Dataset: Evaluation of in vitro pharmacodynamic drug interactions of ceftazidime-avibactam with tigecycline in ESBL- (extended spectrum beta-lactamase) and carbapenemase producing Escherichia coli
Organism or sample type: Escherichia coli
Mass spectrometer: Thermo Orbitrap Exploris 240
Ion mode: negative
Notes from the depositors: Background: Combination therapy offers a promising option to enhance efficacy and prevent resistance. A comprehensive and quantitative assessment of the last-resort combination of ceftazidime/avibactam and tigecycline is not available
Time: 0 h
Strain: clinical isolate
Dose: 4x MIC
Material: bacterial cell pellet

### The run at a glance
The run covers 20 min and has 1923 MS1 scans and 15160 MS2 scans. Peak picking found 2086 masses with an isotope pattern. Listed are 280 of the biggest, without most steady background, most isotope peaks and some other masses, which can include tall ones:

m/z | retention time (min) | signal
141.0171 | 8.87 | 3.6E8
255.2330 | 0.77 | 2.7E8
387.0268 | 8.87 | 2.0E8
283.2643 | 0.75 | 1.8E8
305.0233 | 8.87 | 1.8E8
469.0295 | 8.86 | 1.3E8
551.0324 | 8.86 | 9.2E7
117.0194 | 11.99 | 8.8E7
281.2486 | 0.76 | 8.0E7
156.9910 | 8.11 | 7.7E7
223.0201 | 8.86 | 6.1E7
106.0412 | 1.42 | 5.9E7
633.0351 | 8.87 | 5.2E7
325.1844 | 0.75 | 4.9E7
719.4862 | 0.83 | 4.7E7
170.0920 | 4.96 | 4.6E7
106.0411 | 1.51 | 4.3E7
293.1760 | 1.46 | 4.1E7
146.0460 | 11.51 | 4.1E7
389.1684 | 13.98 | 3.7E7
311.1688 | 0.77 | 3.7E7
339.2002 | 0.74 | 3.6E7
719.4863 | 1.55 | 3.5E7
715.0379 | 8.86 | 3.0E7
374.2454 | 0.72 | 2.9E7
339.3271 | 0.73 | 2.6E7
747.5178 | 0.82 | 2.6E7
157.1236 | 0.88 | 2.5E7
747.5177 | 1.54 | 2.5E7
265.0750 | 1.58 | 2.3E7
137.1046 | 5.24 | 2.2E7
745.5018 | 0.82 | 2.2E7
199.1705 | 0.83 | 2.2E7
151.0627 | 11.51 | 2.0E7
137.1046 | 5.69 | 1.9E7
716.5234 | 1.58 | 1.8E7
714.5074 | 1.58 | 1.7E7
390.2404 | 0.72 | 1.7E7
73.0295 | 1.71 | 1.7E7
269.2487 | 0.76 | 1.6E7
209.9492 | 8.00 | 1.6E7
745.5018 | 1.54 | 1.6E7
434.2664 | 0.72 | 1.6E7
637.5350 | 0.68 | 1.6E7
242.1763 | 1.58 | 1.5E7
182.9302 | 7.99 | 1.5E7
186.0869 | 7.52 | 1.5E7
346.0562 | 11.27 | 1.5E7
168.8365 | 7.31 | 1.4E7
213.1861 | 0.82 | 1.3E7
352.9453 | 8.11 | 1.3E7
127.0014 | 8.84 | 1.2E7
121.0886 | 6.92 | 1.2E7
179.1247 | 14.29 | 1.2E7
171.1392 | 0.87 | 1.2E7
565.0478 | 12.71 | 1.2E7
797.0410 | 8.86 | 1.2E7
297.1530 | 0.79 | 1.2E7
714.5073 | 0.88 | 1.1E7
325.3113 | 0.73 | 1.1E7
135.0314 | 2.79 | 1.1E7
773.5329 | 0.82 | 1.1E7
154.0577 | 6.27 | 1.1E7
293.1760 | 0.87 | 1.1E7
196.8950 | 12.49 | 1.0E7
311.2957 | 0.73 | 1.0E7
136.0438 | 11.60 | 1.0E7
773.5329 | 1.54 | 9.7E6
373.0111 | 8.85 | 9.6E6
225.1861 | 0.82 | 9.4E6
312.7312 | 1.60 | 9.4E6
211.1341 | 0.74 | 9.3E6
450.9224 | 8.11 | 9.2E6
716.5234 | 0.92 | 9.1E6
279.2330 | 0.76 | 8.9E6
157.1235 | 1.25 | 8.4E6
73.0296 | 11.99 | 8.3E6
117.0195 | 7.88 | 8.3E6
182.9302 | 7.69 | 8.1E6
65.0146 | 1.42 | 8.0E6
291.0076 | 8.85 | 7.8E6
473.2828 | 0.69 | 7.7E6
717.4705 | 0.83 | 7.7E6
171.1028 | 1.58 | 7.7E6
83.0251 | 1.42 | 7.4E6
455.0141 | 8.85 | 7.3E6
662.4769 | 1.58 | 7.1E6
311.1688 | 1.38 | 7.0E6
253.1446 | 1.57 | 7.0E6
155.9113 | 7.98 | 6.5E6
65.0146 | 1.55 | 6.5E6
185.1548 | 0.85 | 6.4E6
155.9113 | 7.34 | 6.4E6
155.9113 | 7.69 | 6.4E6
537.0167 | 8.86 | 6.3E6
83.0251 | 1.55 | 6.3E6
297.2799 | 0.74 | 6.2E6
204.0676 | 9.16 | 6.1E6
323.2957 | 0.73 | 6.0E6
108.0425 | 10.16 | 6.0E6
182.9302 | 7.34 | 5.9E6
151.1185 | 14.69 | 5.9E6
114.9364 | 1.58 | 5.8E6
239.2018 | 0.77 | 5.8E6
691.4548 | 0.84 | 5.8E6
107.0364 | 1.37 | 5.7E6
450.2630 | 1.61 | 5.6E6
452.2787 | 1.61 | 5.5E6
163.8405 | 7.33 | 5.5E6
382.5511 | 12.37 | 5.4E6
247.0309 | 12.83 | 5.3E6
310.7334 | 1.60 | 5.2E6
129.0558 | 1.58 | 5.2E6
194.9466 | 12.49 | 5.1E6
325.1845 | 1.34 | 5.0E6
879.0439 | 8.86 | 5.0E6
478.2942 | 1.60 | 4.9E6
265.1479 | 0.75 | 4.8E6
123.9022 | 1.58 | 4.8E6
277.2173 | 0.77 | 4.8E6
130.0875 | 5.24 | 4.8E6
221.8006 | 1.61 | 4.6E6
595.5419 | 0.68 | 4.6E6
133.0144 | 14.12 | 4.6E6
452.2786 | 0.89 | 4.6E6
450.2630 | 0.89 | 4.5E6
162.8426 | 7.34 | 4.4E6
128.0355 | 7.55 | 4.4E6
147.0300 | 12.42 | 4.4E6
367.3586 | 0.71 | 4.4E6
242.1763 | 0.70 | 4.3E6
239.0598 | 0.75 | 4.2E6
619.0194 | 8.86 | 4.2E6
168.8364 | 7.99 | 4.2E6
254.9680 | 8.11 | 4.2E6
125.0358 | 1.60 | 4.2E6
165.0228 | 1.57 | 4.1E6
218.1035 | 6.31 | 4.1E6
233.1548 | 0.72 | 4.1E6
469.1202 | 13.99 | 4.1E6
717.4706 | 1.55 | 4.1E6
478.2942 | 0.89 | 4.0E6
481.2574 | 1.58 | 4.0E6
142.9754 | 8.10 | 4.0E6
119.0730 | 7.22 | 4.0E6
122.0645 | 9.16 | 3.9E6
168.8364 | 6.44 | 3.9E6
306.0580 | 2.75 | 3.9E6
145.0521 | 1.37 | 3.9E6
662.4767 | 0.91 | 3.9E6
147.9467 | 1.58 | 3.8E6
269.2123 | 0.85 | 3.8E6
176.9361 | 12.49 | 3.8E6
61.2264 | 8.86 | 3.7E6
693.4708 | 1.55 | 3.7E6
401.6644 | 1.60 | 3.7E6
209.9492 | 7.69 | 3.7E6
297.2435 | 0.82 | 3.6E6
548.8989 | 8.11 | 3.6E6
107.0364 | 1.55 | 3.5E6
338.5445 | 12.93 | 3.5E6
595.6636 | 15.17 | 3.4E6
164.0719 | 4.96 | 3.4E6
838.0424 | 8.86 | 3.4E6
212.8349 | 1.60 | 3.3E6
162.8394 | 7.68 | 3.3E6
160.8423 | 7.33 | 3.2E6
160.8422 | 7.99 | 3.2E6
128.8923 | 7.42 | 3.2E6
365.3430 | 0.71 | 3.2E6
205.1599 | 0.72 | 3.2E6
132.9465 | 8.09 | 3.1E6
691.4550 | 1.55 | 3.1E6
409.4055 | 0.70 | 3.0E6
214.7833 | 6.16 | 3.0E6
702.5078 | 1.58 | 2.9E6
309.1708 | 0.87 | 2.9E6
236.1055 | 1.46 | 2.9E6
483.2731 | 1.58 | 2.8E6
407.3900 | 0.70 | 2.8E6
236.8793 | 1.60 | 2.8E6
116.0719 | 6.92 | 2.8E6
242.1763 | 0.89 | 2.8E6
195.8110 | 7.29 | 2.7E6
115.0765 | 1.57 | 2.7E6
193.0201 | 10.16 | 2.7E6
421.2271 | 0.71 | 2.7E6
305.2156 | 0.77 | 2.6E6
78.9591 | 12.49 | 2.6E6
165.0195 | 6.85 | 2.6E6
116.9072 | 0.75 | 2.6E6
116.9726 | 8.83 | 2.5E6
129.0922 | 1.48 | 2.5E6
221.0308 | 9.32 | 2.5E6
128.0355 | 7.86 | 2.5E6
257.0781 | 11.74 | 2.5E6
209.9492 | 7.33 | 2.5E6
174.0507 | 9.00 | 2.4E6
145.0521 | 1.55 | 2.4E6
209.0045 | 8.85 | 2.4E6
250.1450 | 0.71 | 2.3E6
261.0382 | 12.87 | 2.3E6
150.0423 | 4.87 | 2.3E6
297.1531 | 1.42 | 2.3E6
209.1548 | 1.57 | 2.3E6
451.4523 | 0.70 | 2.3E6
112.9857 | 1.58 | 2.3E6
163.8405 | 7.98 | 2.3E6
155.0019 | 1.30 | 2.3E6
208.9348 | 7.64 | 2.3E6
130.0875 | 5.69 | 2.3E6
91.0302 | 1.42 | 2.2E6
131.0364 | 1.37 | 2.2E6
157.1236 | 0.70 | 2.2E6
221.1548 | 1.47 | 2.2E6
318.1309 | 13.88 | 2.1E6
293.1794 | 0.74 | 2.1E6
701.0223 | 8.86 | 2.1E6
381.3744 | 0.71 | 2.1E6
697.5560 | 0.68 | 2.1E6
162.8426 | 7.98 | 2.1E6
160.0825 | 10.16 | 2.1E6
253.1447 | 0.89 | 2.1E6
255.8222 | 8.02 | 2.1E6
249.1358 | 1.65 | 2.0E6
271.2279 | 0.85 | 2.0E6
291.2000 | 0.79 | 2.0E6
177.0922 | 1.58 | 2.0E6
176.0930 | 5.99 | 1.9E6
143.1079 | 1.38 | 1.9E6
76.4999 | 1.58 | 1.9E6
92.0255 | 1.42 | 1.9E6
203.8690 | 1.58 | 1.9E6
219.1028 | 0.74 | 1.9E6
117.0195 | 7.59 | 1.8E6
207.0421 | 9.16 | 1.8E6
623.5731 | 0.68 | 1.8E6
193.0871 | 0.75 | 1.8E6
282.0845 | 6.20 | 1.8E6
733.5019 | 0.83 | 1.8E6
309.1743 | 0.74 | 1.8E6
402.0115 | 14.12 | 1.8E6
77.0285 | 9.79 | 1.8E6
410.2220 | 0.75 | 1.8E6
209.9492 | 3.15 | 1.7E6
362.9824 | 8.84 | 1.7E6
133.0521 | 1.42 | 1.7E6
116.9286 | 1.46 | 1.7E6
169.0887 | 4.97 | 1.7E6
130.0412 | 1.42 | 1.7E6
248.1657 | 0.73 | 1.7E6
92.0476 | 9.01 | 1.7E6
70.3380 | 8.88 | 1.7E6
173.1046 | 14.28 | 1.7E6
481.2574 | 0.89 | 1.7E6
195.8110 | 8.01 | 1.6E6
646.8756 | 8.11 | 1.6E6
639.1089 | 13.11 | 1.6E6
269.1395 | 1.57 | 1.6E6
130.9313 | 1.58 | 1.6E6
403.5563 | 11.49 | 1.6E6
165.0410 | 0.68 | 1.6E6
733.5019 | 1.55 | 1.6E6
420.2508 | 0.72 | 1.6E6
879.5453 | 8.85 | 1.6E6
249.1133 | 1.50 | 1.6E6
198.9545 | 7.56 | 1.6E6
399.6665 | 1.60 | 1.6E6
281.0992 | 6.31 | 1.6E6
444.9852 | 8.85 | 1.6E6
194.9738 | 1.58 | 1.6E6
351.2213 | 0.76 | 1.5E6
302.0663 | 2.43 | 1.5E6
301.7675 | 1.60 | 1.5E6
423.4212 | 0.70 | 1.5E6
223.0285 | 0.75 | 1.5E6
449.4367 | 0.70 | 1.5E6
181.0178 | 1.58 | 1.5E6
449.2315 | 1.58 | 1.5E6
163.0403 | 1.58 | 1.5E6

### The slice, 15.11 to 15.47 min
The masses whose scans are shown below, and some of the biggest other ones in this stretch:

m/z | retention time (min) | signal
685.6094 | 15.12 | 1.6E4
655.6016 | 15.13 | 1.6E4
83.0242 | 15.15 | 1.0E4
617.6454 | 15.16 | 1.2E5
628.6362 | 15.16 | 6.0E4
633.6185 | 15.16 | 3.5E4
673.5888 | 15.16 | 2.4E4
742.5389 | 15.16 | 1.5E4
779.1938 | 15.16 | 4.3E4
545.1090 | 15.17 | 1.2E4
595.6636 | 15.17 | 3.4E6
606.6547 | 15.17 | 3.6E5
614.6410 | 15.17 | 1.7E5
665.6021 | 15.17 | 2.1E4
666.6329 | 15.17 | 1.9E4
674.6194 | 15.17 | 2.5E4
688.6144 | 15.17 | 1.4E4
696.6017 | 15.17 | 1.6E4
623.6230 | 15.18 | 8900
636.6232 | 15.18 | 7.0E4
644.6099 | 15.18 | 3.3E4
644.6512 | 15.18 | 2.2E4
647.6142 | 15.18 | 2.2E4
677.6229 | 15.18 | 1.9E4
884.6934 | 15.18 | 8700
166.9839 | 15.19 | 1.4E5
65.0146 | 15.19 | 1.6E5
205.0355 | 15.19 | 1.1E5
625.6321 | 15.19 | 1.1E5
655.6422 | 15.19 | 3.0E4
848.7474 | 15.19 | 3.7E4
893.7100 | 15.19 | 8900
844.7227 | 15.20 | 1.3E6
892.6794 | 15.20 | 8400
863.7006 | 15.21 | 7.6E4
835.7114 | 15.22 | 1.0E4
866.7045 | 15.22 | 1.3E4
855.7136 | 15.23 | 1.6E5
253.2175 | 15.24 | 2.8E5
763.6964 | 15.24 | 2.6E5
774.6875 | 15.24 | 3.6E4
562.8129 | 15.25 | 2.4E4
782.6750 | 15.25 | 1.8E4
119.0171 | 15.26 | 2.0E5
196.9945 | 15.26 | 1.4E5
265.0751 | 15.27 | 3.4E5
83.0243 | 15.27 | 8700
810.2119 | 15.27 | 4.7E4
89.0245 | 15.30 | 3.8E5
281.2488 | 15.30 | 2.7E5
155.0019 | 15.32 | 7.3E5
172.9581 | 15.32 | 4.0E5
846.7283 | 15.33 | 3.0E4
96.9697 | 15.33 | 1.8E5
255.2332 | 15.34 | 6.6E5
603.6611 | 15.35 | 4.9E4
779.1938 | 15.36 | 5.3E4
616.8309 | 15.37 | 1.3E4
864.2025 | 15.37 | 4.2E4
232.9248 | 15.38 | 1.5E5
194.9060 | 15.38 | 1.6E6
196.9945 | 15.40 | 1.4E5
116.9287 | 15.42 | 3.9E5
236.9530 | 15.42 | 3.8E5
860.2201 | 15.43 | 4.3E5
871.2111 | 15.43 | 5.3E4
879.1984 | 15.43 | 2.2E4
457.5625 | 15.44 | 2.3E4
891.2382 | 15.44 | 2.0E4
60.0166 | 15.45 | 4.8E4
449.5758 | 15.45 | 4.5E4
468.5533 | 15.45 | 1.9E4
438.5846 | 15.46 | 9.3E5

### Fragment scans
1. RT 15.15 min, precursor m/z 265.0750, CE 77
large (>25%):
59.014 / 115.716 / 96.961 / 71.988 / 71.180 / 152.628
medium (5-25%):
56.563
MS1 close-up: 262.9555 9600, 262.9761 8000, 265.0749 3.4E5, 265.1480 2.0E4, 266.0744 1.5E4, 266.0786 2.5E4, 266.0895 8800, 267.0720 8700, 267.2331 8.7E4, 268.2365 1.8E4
Best ion formula, uncertain: C10H17O6S-. Much of the strong signal is not assigned to this ion.

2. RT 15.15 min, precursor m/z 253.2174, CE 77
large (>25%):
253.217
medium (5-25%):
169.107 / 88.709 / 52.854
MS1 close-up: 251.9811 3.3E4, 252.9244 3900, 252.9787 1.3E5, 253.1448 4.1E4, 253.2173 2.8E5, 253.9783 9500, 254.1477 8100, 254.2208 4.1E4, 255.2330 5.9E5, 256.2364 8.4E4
Composition C16H29O2-; not identified further. A better scan would help confirm this.

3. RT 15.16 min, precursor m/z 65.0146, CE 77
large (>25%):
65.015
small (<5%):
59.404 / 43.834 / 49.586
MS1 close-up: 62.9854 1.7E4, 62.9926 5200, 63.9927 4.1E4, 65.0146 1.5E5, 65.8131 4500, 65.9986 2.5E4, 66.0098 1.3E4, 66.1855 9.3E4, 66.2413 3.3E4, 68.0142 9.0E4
Best ion formula, uncertain: C3HN2-. A better scan would help confirm this.

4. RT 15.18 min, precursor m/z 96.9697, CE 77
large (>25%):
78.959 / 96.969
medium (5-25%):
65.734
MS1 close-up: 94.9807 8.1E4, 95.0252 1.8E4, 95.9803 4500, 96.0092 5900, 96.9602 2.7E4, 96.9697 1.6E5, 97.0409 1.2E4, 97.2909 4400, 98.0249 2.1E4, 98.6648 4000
Neutral losses: H2O to 78.959. Best ion formula, uncertain: CH2ClO3-. A better scan would help confirm this.
Chance of each structure for CH3ClO3 [M-H]-:
  0.21 chloromethanetriol, OC(O)(O)Cl
  0.79 not listed

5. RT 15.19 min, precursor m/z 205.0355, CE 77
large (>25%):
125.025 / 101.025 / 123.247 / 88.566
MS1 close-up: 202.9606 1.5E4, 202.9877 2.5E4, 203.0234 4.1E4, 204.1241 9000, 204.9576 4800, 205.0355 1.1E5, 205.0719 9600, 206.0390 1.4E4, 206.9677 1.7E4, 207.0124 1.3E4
C7H9O7-; most likely C7H10O7 as [M-H]-. No structure assigned.
Chance of each structure for C7H10O7 [M-H]-:
  0.15 3-(carboxymethyl)-3-hydroxypentanedioic acid, O=C(O)CC(O)(CC(=O)O)CC(=O)O
  0.15 Homocitric acid, O=C(O)CCC(O)(CC(=O)O)C(=O)O
  0.05 2-methylcitrate, CC(C(=O)O)C(O)(CC(=O)O)C(=O)O
  0.65 not listed

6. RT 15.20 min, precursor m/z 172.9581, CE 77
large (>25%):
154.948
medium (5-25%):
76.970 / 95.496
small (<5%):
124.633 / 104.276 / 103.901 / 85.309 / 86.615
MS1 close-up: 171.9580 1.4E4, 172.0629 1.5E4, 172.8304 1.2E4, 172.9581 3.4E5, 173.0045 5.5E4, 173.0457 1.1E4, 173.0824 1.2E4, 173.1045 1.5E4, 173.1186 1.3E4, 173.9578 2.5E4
Neutral losses: H2O to 154.948. Best ion formula, uncertain: C2H5O5S2-. A better scan would help confirm this.

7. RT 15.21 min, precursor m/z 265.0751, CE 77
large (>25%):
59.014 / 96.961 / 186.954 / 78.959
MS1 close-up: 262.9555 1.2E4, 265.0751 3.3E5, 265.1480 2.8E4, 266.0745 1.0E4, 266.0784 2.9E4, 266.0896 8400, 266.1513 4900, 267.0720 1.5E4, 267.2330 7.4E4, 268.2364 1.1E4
Fragment formulas: 96.961 HO4S-, 59.014 C2H3O2-. Best ion formula, uncertain: C10H17O6S-.

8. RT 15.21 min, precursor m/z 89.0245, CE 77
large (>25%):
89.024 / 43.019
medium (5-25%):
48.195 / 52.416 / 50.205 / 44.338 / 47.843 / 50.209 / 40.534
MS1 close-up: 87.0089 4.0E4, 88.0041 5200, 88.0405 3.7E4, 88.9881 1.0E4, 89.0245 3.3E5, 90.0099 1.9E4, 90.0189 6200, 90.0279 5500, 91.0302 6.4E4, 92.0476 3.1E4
Neutral losses: CH2O2 to 43.019. Composition C3H5O3-; not identified further. A better scan would help confirm this.

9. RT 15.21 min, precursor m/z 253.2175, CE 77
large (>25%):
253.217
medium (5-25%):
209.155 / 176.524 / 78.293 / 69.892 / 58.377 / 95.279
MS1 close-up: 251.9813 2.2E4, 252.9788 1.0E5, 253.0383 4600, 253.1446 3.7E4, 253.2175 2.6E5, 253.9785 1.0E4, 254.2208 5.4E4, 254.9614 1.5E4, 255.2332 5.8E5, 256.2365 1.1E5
Composition C16H29O2-; not identified further. A better scan would help confirm this.

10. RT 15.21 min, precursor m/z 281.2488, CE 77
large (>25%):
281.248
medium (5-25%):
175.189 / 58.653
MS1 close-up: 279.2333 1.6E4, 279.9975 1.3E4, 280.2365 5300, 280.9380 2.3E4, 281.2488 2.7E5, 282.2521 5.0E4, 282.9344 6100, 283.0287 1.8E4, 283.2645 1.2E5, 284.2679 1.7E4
Composition C18H33O2-; not identified further. A better scan would help confirm this.

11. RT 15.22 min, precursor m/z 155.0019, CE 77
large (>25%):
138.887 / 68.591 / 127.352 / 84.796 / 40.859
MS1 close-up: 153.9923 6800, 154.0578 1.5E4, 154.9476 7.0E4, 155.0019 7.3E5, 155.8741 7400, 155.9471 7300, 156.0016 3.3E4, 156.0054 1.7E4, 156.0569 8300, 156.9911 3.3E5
Best ion formula, uncertain: C3H7O5S-. A better scan would help confirm this.

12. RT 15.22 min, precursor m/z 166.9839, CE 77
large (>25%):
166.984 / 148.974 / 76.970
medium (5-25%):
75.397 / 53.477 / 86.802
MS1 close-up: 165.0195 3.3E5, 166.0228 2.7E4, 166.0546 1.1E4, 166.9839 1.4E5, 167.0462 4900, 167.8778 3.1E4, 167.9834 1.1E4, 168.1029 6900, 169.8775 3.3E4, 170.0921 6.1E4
Reads as inorganic or metal-containing ion.

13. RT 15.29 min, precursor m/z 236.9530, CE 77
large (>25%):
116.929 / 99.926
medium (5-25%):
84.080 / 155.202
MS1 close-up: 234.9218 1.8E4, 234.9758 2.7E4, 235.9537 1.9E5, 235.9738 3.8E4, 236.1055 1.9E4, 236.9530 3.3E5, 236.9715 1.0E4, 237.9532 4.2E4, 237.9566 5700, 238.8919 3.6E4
Reads as inorganic or metal-containing ion.

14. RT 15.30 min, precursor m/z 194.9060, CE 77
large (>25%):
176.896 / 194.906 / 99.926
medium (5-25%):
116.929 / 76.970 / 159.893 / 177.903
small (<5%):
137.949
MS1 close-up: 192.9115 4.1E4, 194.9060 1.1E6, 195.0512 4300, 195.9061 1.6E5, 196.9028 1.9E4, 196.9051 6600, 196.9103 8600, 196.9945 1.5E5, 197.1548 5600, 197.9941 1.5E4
Reads as inorganic or metal-containing ion.

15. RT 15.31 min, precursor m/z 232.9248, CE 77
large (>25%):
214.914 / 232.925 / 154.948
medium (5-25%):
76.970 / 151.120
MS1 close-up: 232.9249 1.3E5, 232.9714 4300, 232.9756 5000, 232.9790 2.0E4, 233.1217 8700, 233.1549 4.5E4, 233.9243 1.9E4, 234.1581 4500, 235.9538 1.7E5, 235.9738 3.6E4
Reads as inorganic or metal-containing ion.

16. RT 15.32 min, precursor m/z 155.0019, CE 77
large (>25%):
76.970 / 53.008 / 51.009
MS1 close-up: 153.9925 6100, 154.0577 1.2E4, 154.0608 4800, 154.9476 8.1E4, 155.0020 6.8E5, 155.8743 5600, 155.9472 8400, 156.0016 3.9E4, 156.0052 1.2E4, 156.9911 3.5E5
Best ion formula, uncertain: C3H7O5S-.
Chance of each structure for C3H8O5S [M-H]-:
  0.14 methyl 2,2-dihydroxyethanesulfonate, COS(=O)(=O)CC(O)O
  0.03 1-hydroxypropyl hydrogen sulfate, CCC(O)OS(=O)(=O)O
  0.03 2-hydroxypropan-2-yl hydrogen sulfate, CC(C)(O)OS(=O)(=O)O
  0.80 not listed

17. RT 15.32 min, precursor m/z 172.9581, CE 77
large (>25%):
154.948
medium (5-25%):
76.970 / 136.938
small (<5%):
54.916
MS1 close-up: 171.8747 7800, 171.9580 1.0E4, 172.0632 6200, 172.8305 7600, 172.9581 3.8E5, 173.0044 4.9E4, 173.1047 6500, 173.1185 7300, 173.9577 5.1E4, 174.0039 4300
Neutral losses: H2O to 154.948. Best ion formula, uncertain: C2H5O5S2-. A better scan would help confirm this.

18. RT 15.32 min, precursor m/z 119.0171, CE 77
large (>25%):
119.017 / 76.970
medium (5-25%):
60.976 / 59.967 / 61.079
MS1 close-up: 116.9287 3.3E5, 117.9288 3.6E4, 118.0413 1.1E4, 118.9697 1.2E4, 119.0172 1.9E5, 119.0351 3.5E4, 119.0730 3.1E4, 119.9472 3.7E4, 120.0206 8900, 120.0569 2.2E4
Neutral losses: C3H6 to 76.970. Best ion formula, uncertain: C4H7O2S-. Class: Sulfonyls.

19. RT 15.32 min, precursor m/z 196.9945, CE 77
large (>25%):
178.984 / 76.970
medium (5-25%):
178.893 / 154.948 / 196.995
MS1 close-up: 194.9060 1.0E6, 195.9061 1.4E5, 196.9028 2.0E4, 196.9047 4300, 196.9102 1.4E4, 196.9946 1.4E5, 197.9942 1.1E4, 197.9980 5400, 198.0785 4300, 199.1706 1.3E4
Reads as inorganic or metal-containing ion.

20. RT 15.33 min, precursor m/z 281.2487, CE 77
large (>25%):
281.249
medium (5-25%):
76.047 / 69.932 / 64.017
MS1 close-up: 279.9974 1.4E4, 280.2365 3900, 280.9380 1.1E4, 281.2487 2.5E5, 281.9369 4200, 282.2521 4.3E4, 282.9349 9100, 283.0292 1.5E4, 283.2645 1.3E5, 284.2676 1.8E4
Composition C18H33O2-; not identified further.

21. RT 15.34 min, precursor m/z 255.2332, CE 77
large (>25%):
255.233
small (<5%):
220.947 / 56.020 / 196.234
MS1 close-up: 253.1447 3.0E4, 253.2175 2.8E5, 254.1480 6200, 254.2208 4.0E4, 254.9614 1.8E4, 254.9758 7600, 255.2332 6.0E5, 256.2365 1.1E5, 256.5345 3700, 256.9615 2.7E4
Composition C16H31O2-; not identified further.

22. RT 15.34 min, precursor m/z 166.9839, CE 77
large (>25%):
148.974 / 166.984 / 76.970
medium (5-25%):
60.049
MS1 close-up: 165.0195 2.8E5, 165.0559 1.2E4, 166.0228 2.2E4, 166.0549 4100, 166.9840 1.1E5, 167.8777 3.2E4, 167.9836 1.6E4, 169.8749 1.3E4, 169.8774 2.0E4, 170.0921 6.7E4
Neutral losses: H2O to 148.974. Best ion formula, uncertain: C4H7O3S2-. A better scan would help confirm this.

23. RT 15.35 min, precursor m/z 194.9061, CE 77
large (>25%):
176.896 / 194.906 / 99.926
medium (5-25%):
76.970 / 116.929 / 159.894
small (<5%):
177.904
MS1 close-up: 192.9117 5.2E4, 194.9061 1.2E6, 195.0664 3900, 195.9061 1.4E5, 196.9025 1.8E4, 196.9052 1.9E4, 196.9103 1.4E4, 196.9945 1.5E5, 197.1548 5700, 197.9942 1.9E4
Reads as inorganic or metal-containing ion.

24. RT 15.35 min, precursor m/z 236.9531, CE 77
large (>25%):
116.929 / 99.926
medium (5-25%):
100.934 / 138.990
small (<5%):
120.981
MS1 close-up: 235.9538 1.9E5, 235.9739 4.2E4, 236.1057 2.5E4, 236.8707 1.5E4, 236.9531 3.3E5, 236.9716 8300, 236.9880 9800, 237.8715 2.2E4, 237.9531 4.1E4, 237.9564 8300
Reads as inorganic or metal-containing ion. A better scan would help confirm this.

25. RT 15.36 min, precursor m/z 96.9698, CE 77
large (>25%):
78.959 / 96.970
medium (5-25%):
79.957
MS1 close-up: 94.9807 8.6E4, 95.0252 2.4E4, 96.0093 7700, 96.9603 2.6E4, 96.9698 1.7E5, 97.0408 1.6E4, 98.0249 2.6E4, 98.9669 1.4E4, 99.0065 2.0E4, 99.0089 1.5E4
Neutral losses: H2O to 78.959. Best ion formula, uncertain: CH2ClO3-. A better scan would help confirm this.
Chance of each structure for CH3ClO3 [M-H]-:
  0.21 chloromethanetriol, OC(O)(O)Cl
  0.79 not listed

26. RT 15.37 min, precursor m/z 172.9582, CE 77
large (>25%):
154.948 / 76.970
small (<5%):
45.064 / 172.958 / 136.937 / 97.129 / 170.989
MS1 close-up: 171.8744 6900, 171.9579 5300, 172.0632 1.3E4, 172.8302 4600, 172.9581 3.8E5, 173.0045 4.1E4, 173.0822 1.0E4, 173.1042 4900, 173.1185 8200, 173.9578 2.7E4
Neutral losses: H2O to 154.948. Best ion formula, uncertain: C2H5O5S2-. A better scan would help confirm this.

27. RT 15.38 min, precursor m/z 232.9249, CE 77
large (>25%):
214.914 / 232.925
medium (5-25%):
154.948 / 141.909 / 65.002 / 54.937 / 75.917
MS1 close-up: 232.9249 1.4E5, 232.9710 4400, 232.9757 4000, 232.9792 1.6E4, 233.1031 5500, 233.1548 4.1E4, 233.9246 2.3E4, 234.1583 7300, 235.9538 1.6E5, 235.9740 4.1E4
Reads as inorganic or metal-containing ion.

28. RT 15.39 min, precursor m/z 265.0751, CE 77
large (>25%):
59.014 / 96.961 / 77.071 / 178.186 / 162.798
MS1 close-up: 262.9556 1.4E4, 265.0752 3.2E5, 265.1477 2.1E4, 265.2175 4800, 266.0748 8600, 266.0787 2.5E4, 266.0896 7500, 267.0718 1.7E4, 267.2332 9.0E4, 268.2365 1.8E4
Best ion formula, uncertain: C10H17O6S-.

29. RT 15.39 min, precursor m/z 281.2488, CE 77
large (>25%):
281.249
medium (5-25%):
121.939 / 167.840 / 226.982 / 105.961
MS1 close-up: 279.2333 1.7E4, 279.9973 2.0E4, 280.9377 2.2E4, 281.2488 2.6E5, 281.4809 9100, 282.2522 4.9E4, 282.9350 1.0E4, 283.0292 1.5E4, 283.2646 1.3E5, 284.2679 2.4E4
Composition C18H33O2-; not identified further.

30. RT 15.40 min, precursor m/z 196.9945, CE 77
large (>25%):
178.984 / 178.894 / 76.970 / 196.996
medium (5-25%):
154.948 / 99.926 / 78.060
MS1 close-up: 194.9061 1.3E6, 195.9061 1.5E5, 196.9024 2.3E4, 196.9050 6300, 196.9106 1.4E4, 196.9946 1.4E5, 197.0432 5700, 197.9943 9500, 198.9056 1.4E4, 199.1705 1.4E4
Reads as inorganic or metal-containing ion.

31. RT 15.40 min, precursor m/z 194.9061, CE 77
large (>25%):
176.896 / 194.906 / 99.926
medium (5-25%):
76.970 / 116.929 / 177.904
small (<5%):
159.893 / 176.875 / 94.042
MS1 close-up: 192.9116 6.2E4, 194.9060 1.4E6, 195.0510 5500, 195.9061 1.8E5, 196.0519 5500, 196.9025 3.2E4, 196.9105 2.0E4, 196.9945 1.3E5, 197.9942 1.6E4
Reads as inorganic or metal-containing ion.

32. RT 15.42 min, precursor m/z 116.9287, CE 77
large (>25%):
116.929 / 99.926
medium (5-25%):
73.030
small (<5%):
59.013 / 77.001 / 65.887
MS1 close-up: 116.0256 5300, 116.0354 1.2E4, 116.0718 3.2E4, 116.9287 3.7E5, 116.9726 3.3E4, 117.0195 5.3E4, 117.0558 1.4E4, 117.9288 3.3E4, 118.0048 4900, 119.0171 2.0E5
No formula scored well. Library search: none.

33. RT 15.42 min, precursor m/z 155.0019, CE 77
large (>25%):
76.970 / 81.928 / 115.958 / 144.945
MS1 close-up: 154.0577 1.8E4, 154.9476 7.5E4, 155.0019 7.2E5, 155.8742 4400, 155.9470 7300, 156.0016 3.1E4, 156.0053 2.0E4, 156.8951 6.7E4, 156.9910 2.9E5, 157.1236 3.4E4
Best ion formula, uncertain: C3H7O5S-. A better scan would help confirm this.

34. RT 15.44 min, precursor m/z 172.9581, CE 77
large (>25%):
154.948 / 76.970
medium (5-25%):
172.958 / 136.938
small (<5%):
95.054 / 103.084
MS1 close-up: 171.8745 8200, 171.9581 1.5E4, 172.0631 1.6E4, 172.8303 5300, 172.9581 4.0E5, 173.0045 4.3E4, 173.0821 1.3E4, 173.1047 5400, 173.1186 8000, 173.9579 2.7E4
Neutral losses: H2O to 154.948. Best ion formula, uncertain: C2H5O5S2-. A better scan would help confirm this.

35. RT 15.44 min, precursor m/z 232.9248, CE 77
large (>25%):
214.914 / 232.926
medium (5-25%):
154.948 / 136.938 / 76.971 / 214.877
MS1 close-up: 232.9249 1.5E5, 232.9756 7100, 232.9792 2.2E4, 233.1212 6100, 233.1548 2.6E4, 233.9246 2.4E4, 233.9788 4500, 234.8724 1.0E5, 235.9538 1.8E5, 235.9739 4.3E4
Reads as inorganic or metal-containing ion.

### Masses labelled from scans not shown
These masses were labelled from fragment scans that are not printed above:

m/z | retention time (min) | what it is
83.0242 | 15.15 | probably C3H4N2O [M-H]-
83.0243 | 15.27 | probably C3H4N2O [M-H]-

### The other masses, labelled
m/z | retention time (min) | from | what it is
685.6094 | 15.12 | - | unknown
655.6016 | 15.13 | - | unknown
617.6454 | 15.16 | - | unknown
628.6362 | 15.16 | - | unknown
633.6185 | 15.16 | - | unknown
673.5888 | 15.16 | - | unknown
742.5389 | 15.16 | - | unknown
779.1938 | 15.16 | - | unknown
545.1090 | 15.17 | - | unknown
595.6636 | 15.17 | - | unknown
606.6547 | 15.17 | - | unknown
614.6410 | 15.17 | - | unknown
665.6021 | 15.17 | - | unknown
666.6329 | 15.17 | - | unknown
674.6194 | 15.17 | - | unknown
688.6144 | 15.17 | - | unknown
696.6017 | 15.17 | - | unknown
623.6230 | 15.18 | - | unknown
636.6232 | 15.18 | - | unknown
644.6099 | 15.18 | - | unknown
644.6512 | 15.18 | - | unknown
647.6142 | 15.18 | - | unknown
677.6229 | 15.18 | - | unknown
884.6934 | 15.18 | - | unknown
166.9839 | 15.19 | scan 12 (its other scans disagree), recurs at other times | probably an inorganic or metal-containing ion (perhaps background, or a peak's tail)
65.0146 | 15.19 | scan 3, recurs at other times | tentatively C3HN2- (perhaps background, or a peak's tail)
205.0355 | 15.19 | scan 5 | probably C7H10O7 [M-H]-
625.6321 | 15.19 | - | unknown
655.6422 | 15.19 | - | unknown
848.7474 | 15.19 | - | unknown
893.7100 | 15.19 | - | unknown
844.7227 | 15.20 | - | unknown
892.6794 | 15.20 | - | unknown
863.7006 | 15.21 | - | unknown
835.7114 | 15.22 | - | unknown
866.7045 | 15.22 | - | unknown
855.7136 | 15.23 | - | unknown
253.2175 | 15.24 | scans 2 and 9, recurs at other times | probably C16H29O2- (perhaps background, or a peak's tail)
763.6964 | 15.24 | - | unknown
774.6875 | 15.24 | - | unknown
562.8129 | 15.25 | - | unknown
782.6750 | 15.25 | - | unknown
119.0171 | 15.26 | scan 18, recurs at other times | tentatively C4H7O2S- (perhaps background, or a peak's tail)
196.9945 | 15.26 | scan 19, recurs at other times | probably an inorganic or metal-containing ion (perhaps background, or a peak's tail)
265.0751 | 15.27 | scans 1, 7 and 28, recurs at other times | tentatively C10H17O6S- (the spectrum may be mixed) (perhaps background, or a peak's tail)
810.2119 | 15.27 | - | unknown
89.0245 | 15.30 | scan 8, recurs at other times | probably C3H5O3- (perhaps background, or a peak's tail)
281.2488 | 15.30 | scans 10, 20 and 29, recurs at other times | probably C18H33O2- (perhaps background, or a peak's tail)
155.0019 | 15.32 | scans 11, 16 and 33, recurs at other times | tentatively C3H7O5S- (perhaps background, or a peak's tail)
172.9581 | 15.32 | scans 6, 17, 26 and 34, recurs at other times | tentatively C2H5O5S2- (perhaps background, or a peak's tail)
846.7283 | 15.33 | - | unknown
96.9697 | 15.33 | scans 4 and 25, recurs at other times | tentatively CH2ClO3- (perhaps background, or a peak's tail)
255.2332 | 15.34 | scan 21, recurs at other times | probably C16H31O2- (perhaps background, or a peak's tail)
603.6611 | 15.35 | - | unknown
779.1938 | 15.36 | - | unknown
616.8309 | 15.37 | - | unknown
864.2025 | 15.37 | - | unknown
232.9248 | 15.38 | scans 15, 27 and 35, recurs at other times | probably an inorganic or metal-containing ion (perhaps background, or a peak's tail)
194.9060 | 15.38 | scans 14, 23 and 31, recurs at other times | probably an inorganic or metal-containing ion (perhaps background, or a peak's tail)
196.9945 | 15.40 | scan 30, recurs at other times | probably an inorganic or metal-containing ion (perhaps background, or a peak's tail)
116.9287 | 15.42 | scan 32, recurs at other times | unknown (perhaps background, or a peak's tail)
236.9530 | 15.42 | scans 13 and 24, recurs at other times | probably an inorganic or metal-containing ion (perhaps background, or a peak's tail)
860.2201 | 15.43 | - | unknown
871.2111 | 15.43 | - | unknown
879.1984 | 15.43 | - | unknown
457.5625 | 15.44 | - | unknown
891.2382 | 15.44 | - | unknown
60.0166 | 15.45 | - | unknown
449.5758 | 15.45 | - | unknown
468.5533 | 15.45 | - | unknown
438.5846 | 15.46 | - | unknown